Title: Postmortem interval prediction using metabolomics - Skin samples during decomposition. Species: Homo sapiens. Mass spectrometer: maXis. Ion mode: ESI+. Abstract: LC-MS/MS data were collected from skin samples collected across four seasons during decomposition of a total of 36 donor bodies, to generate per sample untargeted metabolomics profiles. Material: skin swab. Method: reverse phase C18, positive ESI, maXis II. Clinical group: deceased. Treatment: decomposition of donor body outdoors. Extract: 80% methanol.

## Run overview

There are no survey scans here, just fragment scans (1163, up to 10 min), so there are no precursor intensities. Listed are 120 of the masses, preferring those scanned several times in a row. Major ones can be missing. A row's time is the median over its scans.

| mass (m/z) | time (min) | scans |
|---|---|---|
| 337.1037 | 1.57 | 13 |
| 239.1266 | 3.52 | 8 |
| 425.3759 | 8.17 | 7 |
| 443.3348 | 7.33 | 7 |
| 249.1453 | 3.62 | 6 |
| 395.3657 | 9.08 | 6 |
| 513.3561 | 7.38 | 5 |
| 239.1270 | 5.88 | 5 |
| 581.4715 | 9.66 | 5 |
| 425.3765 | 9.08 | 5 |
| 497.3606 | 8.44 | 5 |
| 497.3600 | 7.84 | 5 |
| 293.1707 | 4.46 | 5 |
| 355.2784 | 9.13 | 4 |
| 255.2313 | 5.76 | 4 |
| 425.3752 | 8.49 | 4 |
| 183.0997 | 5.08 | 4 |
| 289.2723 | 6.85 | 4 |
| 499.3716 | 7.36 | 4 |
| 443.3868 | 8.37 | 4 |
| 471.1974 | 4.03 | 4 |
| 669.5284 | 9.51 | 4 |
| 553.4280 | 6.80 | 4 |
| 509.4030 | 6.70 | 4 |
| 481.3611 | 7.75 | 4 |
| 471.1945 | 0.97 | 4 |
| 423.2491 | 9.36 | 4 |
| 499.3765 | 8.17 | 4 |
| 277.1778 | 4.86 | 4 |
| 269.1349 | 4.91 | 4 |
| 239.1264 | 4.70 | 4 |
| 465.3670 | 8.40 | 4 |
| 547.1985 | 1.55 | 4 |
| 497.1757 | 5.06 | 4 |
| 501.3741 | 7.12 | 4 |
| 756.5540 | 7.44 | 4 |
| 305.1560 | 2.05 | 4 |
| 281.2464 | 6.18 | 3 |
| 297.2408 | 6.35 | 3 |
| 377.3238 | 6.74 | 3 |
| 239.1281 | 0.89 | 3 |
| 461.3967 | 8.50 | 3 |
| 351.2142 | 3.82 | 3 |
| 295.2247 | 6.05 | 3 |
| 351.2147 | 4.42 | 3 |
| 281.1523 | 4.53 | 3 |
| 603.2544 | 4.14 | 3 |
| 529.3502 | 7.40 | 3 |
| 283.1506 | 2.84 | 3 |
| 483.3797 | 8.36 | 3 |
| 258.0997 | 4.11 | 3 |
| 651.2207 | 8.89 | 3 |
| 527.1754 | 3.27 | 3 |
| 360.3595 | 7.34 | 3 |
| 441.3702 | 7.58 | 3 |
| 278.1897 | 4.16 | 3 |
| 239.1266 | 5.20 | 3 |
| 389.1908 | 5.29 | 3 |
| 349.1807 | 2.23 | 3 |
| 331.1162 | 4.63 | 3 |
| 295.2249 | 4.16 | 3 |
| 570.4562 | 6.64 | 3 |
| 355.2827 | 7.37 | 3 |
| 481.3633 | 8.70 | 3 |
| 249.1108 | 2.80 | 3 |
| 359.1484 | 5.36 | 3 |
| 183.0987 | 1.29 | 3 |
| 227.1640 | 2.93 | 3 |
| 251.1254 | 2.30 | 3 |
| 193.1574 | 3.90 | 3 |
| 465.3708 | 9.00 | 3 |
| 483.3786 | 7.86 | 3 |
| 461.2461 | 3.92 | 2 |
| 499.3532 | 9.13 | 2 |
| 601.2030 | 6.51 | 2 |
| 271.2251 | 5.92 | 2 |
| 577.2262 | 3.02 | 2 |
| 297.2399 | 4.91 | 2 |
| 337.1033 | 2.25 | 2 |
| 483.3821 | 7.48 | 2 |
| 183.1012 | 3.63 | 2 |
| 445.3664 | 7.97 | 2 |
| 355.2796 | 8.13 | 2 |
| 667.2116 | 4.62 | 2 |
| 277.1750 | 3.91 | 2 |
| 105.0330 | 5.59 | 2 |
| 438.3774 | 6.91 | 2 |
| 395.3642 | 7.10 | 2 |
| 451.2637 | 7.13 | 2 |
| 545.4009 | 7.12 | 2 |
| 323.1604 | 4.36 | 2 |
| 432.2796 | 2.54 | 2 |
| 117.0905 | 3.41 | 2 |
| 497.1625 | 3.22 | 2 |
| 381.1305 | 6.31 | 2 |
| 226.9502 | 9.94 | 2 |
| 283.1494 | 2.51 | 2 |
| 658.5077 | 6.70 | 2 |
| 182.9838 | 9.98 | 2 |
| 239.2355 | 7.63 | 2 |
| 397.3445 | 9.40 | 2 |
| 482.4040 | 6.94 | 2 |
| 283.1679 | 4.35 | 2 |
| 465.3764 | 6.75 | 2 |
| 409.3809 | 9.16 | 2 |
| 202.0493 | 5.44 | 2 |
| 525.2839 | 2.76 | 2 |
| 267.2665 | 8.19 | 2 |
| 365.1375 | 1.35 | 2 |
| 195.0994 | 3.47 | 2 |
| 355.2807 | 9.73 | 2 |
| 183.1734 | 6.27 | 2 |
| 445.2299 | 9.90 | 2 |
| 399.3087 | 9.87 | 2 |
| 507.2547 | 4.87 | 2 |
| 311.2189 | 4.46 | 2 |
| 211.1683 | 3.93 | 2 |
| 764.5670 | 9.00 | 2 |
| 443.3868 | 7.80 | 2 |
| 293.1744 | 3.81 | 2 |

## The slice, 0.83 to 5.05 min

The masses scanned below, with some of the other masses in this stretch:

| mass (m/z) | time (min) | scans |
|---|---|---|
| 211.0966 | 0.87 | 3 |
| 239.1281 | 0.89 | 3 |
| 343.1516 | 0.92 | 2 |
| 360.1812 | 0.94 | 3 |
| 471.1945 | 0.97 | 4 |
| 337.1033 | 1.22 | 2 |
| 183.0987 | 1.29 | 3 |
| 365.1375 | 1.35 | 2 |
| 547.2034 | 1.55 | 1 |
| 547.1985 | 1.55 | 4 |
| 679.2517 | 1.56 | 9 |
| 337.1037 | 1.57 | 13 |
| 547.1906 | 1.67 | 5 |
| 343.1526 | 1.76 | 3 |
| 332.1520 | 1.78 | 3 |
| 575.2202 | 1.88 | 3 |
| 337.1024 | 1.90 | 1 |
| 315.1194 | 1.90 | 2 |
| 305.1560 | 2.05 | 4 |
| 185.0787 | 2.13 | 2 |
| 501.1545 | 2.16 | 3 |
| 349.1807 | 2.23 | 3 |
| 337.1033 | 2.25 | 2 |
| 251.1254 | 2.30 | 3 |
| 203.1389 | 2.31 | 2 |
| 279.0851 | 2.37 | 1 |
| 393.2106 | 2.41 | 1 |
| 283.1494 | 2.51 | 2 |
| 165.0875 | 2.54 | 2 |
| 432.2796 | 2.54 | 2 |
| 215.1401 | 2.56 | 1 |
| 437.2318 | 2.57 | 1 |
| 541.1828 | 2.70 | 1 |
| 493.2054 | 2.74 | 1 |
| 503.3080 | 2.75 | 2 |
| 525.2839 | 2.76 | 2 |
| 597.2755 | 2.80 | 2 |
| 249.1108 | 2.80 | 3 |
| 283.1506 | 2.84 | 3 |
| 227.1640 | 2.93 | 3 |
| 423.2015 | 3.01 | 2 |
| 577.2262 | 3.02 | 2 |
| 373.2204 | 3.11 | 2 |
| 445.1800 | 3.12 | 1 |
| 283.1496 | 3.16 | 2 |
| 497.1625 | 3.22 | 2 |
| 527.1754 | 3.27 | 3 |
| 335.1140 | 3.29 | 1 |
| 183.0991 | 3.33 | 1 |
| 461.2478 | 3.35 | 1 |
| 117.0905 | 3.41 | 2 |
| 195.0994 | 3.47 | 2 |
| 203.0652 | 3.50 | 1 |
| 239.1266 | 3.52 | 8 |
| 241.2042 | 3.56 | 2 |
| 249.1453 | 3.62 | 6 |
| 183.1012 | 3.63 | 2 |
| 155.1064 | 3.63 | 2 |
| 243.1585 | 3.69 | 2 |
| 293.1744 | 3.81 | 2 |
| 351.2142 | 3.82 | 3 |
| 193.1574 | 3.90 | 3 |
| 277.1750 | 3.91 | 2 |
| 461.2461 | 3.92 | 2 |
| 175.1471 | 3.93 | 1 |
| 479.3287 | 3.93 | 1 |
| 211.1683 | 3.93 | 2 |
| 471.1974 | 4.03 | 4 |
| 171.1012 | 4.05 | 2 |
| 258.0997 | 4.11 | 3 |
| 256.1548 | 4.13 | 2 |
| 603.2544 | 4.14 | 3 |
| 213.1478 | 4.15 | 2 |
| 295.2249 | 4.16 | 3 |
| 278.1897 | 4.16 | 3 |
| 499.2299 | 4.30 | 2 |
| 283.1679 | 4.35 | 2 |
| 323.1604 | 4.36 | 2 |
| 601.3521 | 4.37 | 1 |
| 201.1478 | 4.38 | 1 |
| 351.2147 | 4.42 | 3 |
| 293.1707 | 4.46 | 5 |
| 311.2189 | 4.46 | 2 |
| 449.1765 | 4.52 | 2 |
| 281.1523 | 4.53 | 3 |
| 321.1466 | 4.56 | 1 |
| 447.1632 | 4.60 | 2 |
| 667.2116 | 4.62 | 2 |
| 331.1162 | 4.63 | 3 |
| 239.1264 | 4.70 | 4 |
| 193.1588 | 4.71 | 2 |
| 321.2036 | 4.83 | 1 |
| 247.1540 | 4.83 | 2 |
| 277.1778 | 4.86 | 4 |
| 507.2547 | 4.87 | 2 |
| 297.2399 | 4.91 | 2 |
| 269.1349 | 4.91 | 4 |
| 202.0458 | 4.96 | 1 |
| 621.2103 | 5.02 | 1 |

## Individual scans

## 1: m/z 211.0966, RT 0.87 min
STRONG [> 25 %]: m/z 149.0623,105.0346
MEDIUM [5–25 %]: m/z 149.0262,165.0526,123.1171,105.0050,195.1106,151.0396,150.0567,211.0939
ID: Composition C11H15O4+; not identified further. A better scan would help confirm this. Some main peaks are unassigned, so the spectrum may be mixed.

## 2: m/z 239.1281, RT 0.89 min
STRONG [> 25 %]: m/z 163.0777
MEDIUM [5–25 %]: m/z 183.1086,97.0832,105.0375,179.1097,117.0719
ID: Composition C13H19O4+; not identified further. A better scan would help confirm this. Some main peaks are unassigned, so the spectrum may be mixed.

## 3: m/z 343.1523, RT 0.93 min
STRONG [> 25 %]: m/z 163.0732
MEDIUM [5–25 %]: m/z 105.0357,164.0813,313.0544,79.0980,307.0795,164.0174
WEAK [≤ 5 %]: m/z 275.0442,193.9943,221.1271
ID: Composition C20H23O5+; not identified further. A better scan would help confirm this. Some main peaks are unassigned, so the spectrum may be mixed.

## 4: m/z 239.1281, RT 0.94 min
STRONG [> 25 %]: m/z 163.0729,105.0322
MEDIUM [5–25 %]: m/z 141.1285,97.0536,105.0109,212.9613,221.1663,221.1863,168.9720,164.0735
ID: Composition C13H19O4+; not identified further. A better scan would help confirm this. Some main peaks are unassigned, so the spectrum may be mixed.

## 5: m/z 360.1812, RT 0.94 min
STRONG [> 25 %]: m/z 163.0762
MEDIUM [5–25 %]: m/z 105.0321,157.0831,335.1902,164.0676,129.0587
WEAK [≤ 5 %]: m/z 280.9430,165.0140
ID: Tentatively Di(propylene glycol) dibenzoate, CC(COCC(C)OC(=O)c1ccccc1)OC(=O)c1ccccc1 (C20H22O5, [M+NH4]+). (p = 0.59).
Ranked candidates for C20H22O5 [M+NH4]+: Di(propylene glycol) dibenzoate, CC(COCC(C)OC(=O)c1ccccc1)OC(=O)c1ccccc1: 0.59; 2-(2-benzoyloxypropoxy)propyl benzoate, CC(COC(=O)c1ccccc1)OCC(C)OC(=O)c1ccccc1: 0.12; 2-(1-benzoyloxypropan-2-yloxy)propyl benzoate, CC(COC(=O)c1ccccc1)OC(C)COC(=O)c1ccccc1: 0.06; 3-(3-benzoyloxypropoxy)propyl benzoate, O=C(OCCCOCCCOC(=O)c1ccccc1)c1ccccc1: 0.04; not listed: 0.19
Fragment ions: m/z 163.0762 C10H11O2+; m/z 105.0321 C7H5O+

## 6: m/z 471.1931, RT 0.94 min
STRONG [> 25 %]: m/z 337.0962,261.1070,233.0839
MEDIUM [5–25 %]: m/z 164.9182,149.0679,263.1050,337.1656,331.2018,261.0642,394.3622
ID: Ion formula probably C24H32NaO8+. A better scan would help confirm this. Some main peaks are unassigned, so the spectrum may be mixed.

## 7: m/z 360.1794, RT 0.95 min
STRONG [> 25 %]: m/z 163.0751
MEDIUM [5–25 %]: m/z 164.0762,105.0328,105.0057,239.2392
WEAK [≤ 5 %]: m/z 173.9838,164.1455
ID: Tentatively Di(propylene glycol) dibenzoate, CC(COCC(C)OC(=O)c1ccccc1)OC(=O)c1ccccc1 (C20H22O5, [M+NH4]+). (p = 0.62). Class: Benzene and substituted derivatives.
Ranked candidates for C20H22O5 [M+NH4]+: Di(propylene glycol) dibenzoate, CC(COCC(C)OC(=O)c1ccccc1)OC(=O)c1ccccc1: 0.62; 2-(2-benzoyloxypropoxy)propyl benzoate, CC(COC(=O)c1ccccc1)OCC(C)OC(=O)c1ccccc1: 0.14; 2-(1-benzoyloxypropan-2-yloxy)propyl benzoate, CC(COC(=O)c1ccccc1)OC(C)COC(=O)c1ccccc1: 0.06; 3-(3-benzoyloxypropoxy)propyl benzoate, O=C(OCCCOCCCOC(=O)c1ccccc1)c1ccccc1: 0.04; not listed: 0.14
Fragment ions: m/z 163.0751 C10H11O2+; m/z 105.0328 C7H5O+

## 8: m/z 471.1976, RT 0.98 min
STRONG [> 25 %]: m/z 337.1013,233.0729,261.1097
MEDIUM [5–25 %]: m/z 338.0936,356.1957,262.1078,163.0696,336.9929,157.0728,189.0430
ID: C24H32NaO8+; most likely C24H32O8 as [M+Na]+. No structure assigned. A better scan would help confirm this. (p = 0.77).
Fragment ions: m/z 337.1013 C18H18NaO5+

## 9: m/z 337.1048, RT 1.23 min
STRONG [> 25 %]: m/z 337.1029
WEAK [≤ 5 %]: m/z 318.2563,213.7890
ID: Composition C18H18NaO5+; not identified further. Another ion of the same compound would help confirm this.

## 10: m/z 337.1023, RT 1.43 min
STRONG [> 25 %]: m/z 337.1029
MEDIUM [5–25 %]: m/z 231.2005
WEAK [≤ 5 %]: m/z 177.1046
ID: Ion formula probably C18H18NaO5+. Another ion of the same compound would help confirm this.

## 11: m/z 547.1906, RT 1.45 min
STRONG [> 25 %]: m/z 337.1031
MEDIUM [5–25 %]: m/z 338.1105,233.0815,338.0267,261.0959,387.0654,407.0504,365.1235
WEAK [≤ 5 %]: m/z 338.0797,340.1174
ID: Ranked ion formulas (unconfirmed): C26H31N2O11+, score 0.10. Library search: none.

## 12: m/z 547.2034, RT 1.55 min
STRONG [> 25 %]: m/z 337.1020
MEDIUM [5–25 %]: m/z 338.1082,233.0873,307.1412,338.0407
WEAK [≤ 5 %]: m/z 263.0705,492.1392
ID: Ranked ion formulas (unconfirmed): C28H32N2NaO8+, score 0.11. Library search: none.

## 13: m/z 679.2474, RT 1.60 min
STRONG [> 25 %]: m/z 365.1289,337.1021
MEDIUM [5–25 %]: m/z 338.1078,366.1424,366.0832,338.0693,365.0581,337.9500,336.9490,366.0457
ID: Ion formula probably C35H35N8O5S+. A better scan would help confirm this. (p = 0.61).
Ranked candidates for C35H34N8O5S [M+H]+: [C-]#[N+]C(=Cc1cc2c(s1)-c1ccc(N(C)CCOC(=O)NCc3ccc(COc4nc(N)nc5nc[nH]c45)cc3)cc1C2(C)C)C(=O)OC: 0.19; COC(=O)C(C#N)=Cc1cc2c(s1)-c1ccc(N(C)CCOC(=O)NCc3ccc(COc4nc(N)nc5nc[nH]c45)cc3)cc1C2(C)C: 0.06; not listed: 0.75

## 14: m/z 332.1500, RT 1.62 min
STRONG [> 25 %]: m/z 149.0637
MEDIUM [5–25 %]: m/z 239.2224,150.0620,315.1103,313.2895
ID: Composition C18H22NO5+; not identified further. A better scan would help confirm this. Some main peaks are unassigned, so the spectrum may be mixed.

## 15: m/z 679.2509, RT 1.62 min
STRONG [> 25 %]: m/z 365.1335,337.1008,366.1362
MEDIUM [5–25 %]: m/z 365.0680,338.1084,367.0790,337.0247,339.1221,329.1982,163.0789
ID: Ion formula probably C35H35N8O5S+. A better scan would help confirm this. (p = 0.62).
Ranked candidates for C35H34N8O5S [M+H]+: [C-]#[N+]C(=Cc1cc2c(s1)-c1ccc(N(C)CCOC(=O)NCc3ccc(COc4nc(N)nc5nc[nH]c45)cc3)cc1C2(C)C)C(=O)OC: 0.17; COC(=O)C(C#N)=Cc1cc2c(s1)-c1ccc(N(C)CCOC(=O)NCc3ccc(COc4nc(N)nc5nc[nH]c45)cc3)cc1C2(C)C: 0.08; not listed: 0.75
Fragment ions: m/z 163.0789 C7H15O2S+

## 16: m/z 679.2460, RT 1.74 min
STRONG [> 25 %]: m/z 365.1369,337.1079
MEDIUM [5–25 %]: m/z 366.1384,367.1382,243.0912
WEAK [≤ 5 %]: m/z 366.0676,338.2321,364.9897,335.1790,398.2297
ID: Ion formula probably C35H35N8O5S+. A better scan would help confirm this. (p = 0.62).
Ranked candidates for C35H34N8O5S [M+H]+: [C-]#[N+]C(=Cc1cc2c(s1)-c1ccc(N(C)CCOC(=O)NCc3ccc(COc4nc(N)nc5nc[nH]c45)cc3)cc1C2(C)C)C(=O)OC: 0.19; COC(=O)C(C#N)=Cc1cc2c(s1)-c1ccc(N(C)CCOC(=O)NCc3ccc(COc4nc(N)nc5nc[nH]c45)cc3)cc1C2(C)C: 0.06; not listed: 0.75

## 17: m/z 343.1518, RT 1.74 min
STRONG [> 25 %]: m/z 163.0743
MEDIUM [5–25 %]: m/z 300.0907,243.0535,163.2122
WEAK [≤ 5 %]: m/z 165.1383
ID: [M+H]+ of C20H22O5; probably Di(propylene glycol) dibenzoate, CC(COCC(C)OC(=O)c1ccccc1)OC(=O)c1ccccc1 or a near isomer. A better scan would help confirm this. (p = 0.70).
Ranked candidates for C20H22O5 [M+H]+: Di(propylene glycol) dibenzoate, CC(COCC(C)OC(=O)c1ccccc1)OC(=O)c1ccccc1: 0.42; 2-(2-benzoyloxypropoxy)propyl benzoate, CC(COC(=O)c1ccccc1)OCC(C)OC(=O)c1ccccc1: 0.04; 3-(3-benzoyloxypropoxy)propyl benzoate, O=C(OCCCOCCCOC(=O)c1ccccc1)c1ccccc1: 0.04; not listed: 0.50
Fragment ions: m/z 163.0743 C10H11O2+

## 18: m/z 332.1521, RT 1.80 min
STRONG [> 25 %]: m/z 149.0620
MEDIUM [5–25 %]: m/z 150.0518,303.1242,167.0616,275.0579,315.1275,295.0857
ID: Ion formula probably C18H22NO5+. A better scan would help confirm this. Some main peaks are unassigned, so the spectrum may be mixed.

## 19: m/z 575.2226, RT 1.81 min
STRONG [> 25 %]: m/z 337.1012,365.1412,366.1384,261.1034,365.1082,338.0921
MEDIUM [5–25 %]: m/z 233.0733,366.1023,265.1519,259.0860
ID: Ion formula probably C31H36NaO9+. A better scan would help confirm this.

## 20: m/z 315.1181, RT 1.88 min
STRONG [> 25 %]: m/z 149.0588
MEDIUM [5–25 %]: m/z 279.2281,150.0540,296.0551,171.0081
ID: C18H19O5+; most likely C18H18O5 as [M+H]+. No structure assigned. A better scan would help confirm this. (p = 0.72).
Ranked candidates for C18H18O5 [M+H]+: Diethylene glycol dibenzoate, O=C(OCCOCCOC(=O)c1ccccc1)c1ccccc1: 0.27; not listed: 0.73
Fragment ions: m/z 149.0588 C9H9O2+

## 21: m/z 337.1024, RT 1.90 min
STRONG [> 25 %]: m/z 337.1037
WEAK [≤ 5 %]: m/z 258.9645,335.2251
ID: Ion formula probably C20H17O5+. A better scan would help confirm this.

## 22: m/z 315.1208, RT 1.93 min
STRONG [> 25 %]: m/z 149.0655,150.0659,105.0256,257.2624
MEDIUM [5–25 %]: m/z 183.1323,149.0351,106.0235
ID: Composition C18H19O5+; not identified further. A better scan would help confirm this. Some main peaks are unassigned, so the spectrum may be mixed.

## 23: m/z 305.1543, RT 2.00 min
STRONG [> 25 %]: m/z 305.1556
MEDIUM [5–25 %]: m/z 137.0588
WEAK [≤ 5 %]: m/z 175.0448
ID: C12H26NaO7+; most likely C12H26O7 as [M+Na]+. No structure assigned. Another ion of the same compound would help confirm this. (p = 0.75)

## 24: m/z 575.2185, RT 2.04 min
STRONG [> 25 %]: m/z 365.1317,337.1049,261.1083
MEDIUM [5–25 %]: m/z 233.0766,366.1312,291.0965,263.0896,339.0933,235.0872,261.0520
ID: C31H36NaO9+; most likely C31H36O9 as [M+Na]+. No structure assigned. (p = 0.75).
Fragment ions: m/z 291.0965 C17H16NaO3+; m/z 261.1083 C13H18NaO4+; m/z 233.0766 C11H14NaO4+

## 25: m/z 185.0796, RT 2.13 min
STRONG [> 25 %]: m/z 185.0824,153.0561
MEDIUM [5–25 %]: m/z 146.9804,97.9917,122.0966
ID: [M+H]+ of C9H12O4; probably 3,4,5-Trimethoxyphenol, COc1cc(O)cc(OC)c1OC or a near isomer. (p = 0.73). Class: Phenols. A better scan would help confirm this.
Ranked candidates for C9H12O4 [M+H]+: 3,4,5-Trimethoxyphenol, COc1cc(O)cc(OC)c1OC: 0.48; 2,3,5-trimethoxyphenol, COc1cc(O)c(OC)c(OC)c1: 0.05; 2,4,5-trimethoxyphenol, COc1cc(OC)c(OC)cc1O: 0.05; 2,4,6-Trimethoxyphenol, COc1cc(OC)c(O)c(OC)c1: 0.04; not listed: 0.38
Fragment ions: m/z 185.0824 C9H13O4+ (precursor); m/z 153.0561 C8H9O3+ loss of CH4O

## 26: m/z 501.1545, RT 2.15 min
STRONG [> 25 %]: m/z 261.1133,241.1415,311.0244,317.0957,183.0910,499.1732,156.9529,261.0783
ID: C20H30NaO13+; most likely C20H30O13 as [M+Na]+. No structure assigned. Another ion of the same compound would help confirm this. (p = 0.71).
Fragment ions: m/z 261.1133 C15H17O4+; m/z 261.0783 C14H13O5+

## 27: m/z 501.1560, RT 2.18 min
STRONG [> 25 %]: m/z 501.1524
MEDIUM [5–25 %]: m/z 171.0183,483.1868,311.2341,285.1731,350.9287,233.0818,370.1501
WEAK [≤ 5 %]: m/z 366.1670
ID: Composition C20H30NaO13+; not identified further. Another ion of the same compound would help confirm this.

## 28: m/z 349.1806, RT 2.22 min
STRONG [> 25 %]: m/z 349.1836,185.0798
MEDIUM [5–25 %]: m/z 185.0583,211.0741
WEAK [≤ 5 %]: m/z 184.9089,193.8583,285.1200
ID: Tentatively heptaethylene glycol, OCCOCCOCCOCCOCCOCCOCCO (C14H30O8, [M+Na]+). Another ion of the same compound would help confirm this. (p = 0.54)

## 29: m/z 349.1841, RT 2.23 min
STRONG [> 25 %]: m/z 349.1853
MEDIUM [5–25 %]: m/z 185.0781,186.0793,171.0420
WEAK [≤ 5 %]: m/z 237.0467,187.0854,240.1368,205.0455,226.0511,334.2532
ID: Tentatively heptaethylene glycol, OCCOCCOCCOCCOCCOCCOCCO (C14H30O8, [M+Na]+). Another ion of the same compound would help confirm this. (p = 0.54).
Fragment ions: m/z 349.1853 C14H30NaO8+ (precursor); m/z 185.0781 C7H14NaO4+

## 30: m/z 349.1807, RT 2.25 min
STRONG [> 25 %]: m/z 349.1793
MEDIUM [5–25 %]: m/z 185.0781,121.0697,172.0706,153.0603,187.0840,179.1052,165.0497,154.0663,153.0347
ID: Ion formula probably C14H30NaO8+. Another ion of the same compound would help confirm this.

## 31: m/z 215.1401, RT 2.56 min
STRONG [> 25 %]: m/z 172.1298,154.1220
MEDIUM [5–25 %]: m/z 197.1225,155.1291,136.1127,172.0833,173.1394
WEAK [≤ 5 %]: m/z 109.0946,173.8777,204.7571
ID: Composition C10H19N2O3+; not identified further. A better scan would help confirm this. Some main peaks are unassigned, so the spectrum may be mixed.

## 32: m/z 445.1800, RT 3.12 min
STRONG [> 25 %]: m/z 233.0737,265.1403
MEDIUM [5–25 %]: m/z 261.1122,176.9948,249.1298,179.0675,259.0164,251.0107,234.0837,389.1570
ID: Ion formula probably C22H30NaO8+. Another ion of the same compound would help confirm this.

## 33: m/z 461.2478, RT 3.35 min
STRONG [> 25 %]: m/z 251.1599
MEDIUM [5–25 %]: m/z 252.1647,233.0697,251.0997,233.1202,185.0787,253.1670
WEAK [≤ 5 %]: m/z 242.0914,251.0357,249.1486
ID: Ranked ion formulas (unconfirmed): C21H37N2O9+, score 0.08. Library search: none.

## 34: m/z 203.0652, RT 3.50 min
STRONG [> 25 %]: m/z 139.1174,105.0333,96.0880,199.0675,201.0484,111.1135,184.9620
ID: Composition C10H12NaO3+; not identified further. Another ion of the same compound would help confirm this.

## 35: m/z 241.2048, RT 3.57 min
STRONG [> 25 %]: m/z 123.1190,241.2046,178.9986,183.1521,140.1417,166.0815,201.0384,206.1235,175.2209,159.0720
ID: No formula scored well. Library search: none.

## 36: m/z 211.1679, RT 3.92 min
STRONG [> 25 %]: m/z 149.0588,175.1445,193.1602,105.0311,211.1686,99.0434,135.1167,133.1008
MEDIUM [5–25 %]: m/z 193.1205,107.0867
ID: Composition C13H23O2+; not identified further. A better scan would help confirm this.

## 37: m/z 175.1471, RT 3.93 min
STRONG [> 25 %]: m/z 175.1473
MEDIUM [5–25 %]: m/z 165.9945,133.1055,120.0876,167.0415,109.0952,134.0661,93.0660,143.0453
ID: Ion formula probably C13H19+. Another ion of the same compound would help confirm this. Some main peaks are unassigned, so the spectrum may be mixed.

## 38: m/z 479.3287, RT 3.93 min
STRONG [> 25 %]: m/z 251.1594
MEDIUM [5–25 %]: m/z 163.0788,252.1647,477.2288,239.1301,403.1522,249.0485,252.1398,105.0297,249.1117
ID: Ranked ion formulas (unconfirmed): C27H47N2O3S+, score 0.09. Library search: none.

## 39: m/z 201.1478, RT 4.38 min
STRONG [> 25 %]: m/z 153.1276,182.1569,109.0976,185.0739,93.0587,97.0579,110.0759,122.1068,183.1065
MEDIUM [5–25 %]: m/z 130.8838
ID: Ion formula probably C11H21O3+. Another ion of the same compound would help confirm this. Some main peaks are unassigned, so the spectrum may be mixed.

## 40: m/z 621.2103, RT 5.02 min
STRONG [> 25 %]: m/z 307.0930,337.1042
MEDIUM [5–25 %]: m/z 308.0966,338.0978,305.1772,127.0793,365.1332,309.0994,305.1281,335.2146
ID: Ranked ion formulas (unconfirmed): C25H37N2O16+, score 0.10. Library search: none.

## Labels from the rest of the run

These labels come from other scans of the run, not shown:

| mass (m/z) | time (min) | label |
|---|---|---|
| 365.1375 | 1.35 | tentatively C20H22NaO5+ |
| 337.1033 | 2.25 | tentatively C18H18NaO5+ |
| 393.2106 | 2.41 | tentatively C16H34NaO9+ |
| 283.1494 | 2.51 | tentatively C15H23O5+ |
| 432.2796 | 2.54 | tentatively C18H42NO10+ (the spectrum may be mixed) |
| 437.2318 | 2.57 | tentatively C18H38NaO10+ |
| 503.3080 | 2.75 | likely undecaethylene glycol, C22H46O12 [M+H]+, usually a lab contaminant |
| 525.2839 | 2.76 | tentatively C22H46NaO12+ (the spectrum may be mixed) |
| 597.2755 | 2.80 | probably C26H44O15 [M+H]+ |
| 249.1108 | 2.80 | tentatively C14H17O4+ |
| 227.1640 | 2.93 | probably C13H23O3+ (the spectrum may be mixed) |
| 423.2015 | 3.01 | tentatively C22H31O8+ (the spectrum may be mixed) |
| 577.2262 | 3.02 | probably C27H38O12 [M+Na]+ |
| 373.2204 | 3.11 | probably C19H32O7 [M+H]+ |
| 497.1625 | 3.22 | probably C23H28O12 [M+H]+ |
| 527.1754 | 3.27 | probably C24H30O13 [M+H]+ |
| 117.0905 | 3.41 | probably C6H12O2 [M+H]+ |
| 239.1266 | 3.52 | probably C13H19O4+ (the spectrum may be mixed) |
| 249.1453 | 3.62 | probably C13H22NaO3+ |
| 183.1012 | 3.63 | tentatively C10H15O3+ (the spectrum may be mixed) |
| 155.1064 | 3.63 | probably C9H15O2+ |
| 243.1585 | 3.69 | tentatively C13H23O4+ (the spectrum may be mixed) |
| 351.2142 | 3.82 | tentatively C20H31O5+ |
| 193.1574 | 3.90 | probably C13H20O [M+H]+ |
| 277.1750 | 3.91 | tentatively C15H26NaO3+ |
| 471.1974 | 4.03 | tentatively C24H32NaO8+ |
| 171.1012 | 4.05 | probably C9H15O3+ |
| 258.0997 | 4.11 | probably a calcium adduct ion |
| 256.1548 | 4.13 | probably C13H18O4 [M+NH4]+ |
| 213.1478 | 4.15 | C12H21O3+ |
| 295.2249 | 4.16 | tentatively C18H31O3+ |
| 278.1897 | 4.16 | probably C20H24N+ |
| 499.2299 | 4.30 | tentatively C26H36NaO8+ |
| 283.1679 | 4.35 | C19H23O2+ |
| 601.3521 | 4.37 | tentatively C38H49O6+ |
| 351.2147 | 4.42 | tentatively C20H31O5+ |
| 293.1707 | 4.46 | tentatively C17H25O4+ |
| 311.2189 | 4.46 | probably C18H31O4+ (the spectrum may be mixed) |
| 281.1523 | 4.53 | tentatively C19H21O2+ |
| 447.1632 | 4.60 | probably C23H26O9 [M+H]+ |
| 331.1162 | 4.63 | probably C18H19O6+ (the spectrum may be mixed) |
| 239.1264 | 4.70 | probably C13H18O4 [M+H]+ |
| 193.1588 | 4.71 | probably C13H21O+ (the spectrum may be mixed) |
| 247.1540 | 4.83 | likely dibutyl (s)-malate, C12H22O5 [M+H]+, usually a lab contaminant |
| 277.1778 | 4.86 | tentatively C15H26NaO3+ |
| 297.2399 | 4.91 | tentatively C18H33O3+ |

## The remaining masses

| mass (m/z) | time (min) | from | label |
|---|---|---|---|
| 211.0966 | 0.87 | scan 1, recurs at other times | probably C11H15O4+ (the spectrum may be mixed) (perhaps background, or a peak's tail) |
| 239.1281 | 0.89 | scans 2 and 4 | probably C13H19O4+ (the spectrum may be mixed) |
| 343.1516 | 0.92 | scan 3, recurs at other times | probably C20H23O5+ (the spectrum may be mixed) (perhaps background, or a peak's tail) |
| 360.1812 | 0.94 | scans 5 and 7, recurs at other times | tentatively Di(propylene glycol) dibenzoate, C20H22O5 [M+NH4]+, usually a lab contaminant (perhaps background, or a peak's tail) |
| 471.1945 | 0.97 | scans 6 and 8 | probably C24H32O8 [M+Na]+ |
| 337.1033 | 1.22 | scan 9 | probably C18H18NaO5+ |
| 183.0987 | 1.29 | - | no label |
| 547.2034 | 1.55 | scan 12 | no label |
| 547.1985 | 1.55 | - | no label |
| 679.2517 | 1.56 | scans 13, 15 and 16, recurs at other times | tentatively C35H35N8O5S+ (perhaps background, or a peak's tail) |
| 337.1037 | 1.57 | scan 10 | tentatively C18H18NaO5+ |
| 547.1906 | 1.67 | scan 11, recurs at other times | no label (perhaps background, or a peak's tail) |
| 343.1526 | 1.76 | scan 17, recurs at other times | likely Di(propylene glycol) dibenzoate or an isomer, C20H22O5 [M+H]+, usually a lab contaminant (perhaps background, or a peak's tail) |
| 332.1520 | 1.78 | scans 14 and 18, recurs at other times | probably C18H22NO5+ (the spectrum may be mixed) (perhaps background, or a peak's tail) |
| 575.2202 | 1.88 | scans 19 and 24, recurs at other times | probably C31H36O9 [M+Na]+ (perhaps background, or a peak's tail) |
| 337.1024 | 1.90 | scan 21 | tentatively C20H17O5+ |
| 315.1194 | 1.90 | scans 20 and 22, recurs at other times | probably C18H18O5 [M+H]+ (perhaps background, or a peak's tail) |
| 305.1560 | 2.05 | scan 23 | probably C12H26O7 [M+Na]+ |
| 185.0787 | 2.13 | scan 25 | likely 3,4,5-Trimethoxyphenol or an isomer, C9H12O4 [M+H]+ |
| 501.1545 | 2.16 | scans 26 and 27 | probably C20H30O13 [M+Na]+ |
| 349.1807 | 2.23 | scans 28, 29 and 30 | tentatively heptaethylene glycol, C14H30O8 [M+Na]+, usually a lab contaminant |
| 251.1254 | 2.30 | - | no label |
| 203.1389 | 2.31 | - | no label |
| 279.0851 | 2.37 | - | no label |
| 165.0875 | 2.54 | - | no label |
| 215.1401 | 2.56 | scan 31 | probably C10H19N2O3+ (the spectrum may be mixed) |
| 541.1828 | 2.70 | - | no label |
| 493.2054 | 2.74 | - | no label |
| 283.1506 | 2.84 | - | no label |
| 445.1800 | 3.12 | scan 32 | tentatively C22H30NaO8+ |
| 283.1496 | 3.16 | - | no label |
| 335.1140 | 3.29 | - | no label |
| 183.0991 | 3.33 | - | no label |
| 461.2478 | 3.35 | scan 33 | no label |
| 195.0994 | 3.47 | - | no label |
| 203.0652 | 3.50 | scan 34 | probably C10H12NaO3+ |
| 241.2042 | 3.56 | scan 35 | no label |
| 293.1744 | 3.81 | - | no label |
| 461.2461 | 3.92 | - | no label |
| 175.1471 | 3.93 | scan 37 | tentatively C13H19+ (the spectrum may be mixed) |
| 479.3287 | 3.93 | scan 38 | no label |
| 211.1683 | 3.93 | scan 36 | probably C13H23O2+ |
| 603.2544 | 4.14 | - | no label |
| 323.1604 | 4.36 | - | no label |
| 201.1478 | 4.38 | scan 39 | tentatively C11H21O3+ (the spectrum may be mixed) |
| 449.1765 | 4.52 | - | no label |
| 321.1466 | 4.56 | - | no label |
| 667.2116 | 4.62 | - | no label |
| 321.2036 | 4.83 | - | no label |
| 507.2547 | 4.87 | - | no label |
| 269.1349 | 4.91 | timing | probably [M+Na]+ of the molecule that gives 247.1540 (likely dibutyl (s)-malate), usually a lab contaminant |
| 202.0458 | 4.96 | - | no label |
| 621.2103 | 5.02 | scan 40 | no label |

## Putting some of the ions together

- At 4.83 min, 2 masses probably come from one molecule, likely dibutyl (s)-malate (C12H22O5), usually a lab contaminant: 247.1540 [M+H]+ and 269.1349 [M+Na]+.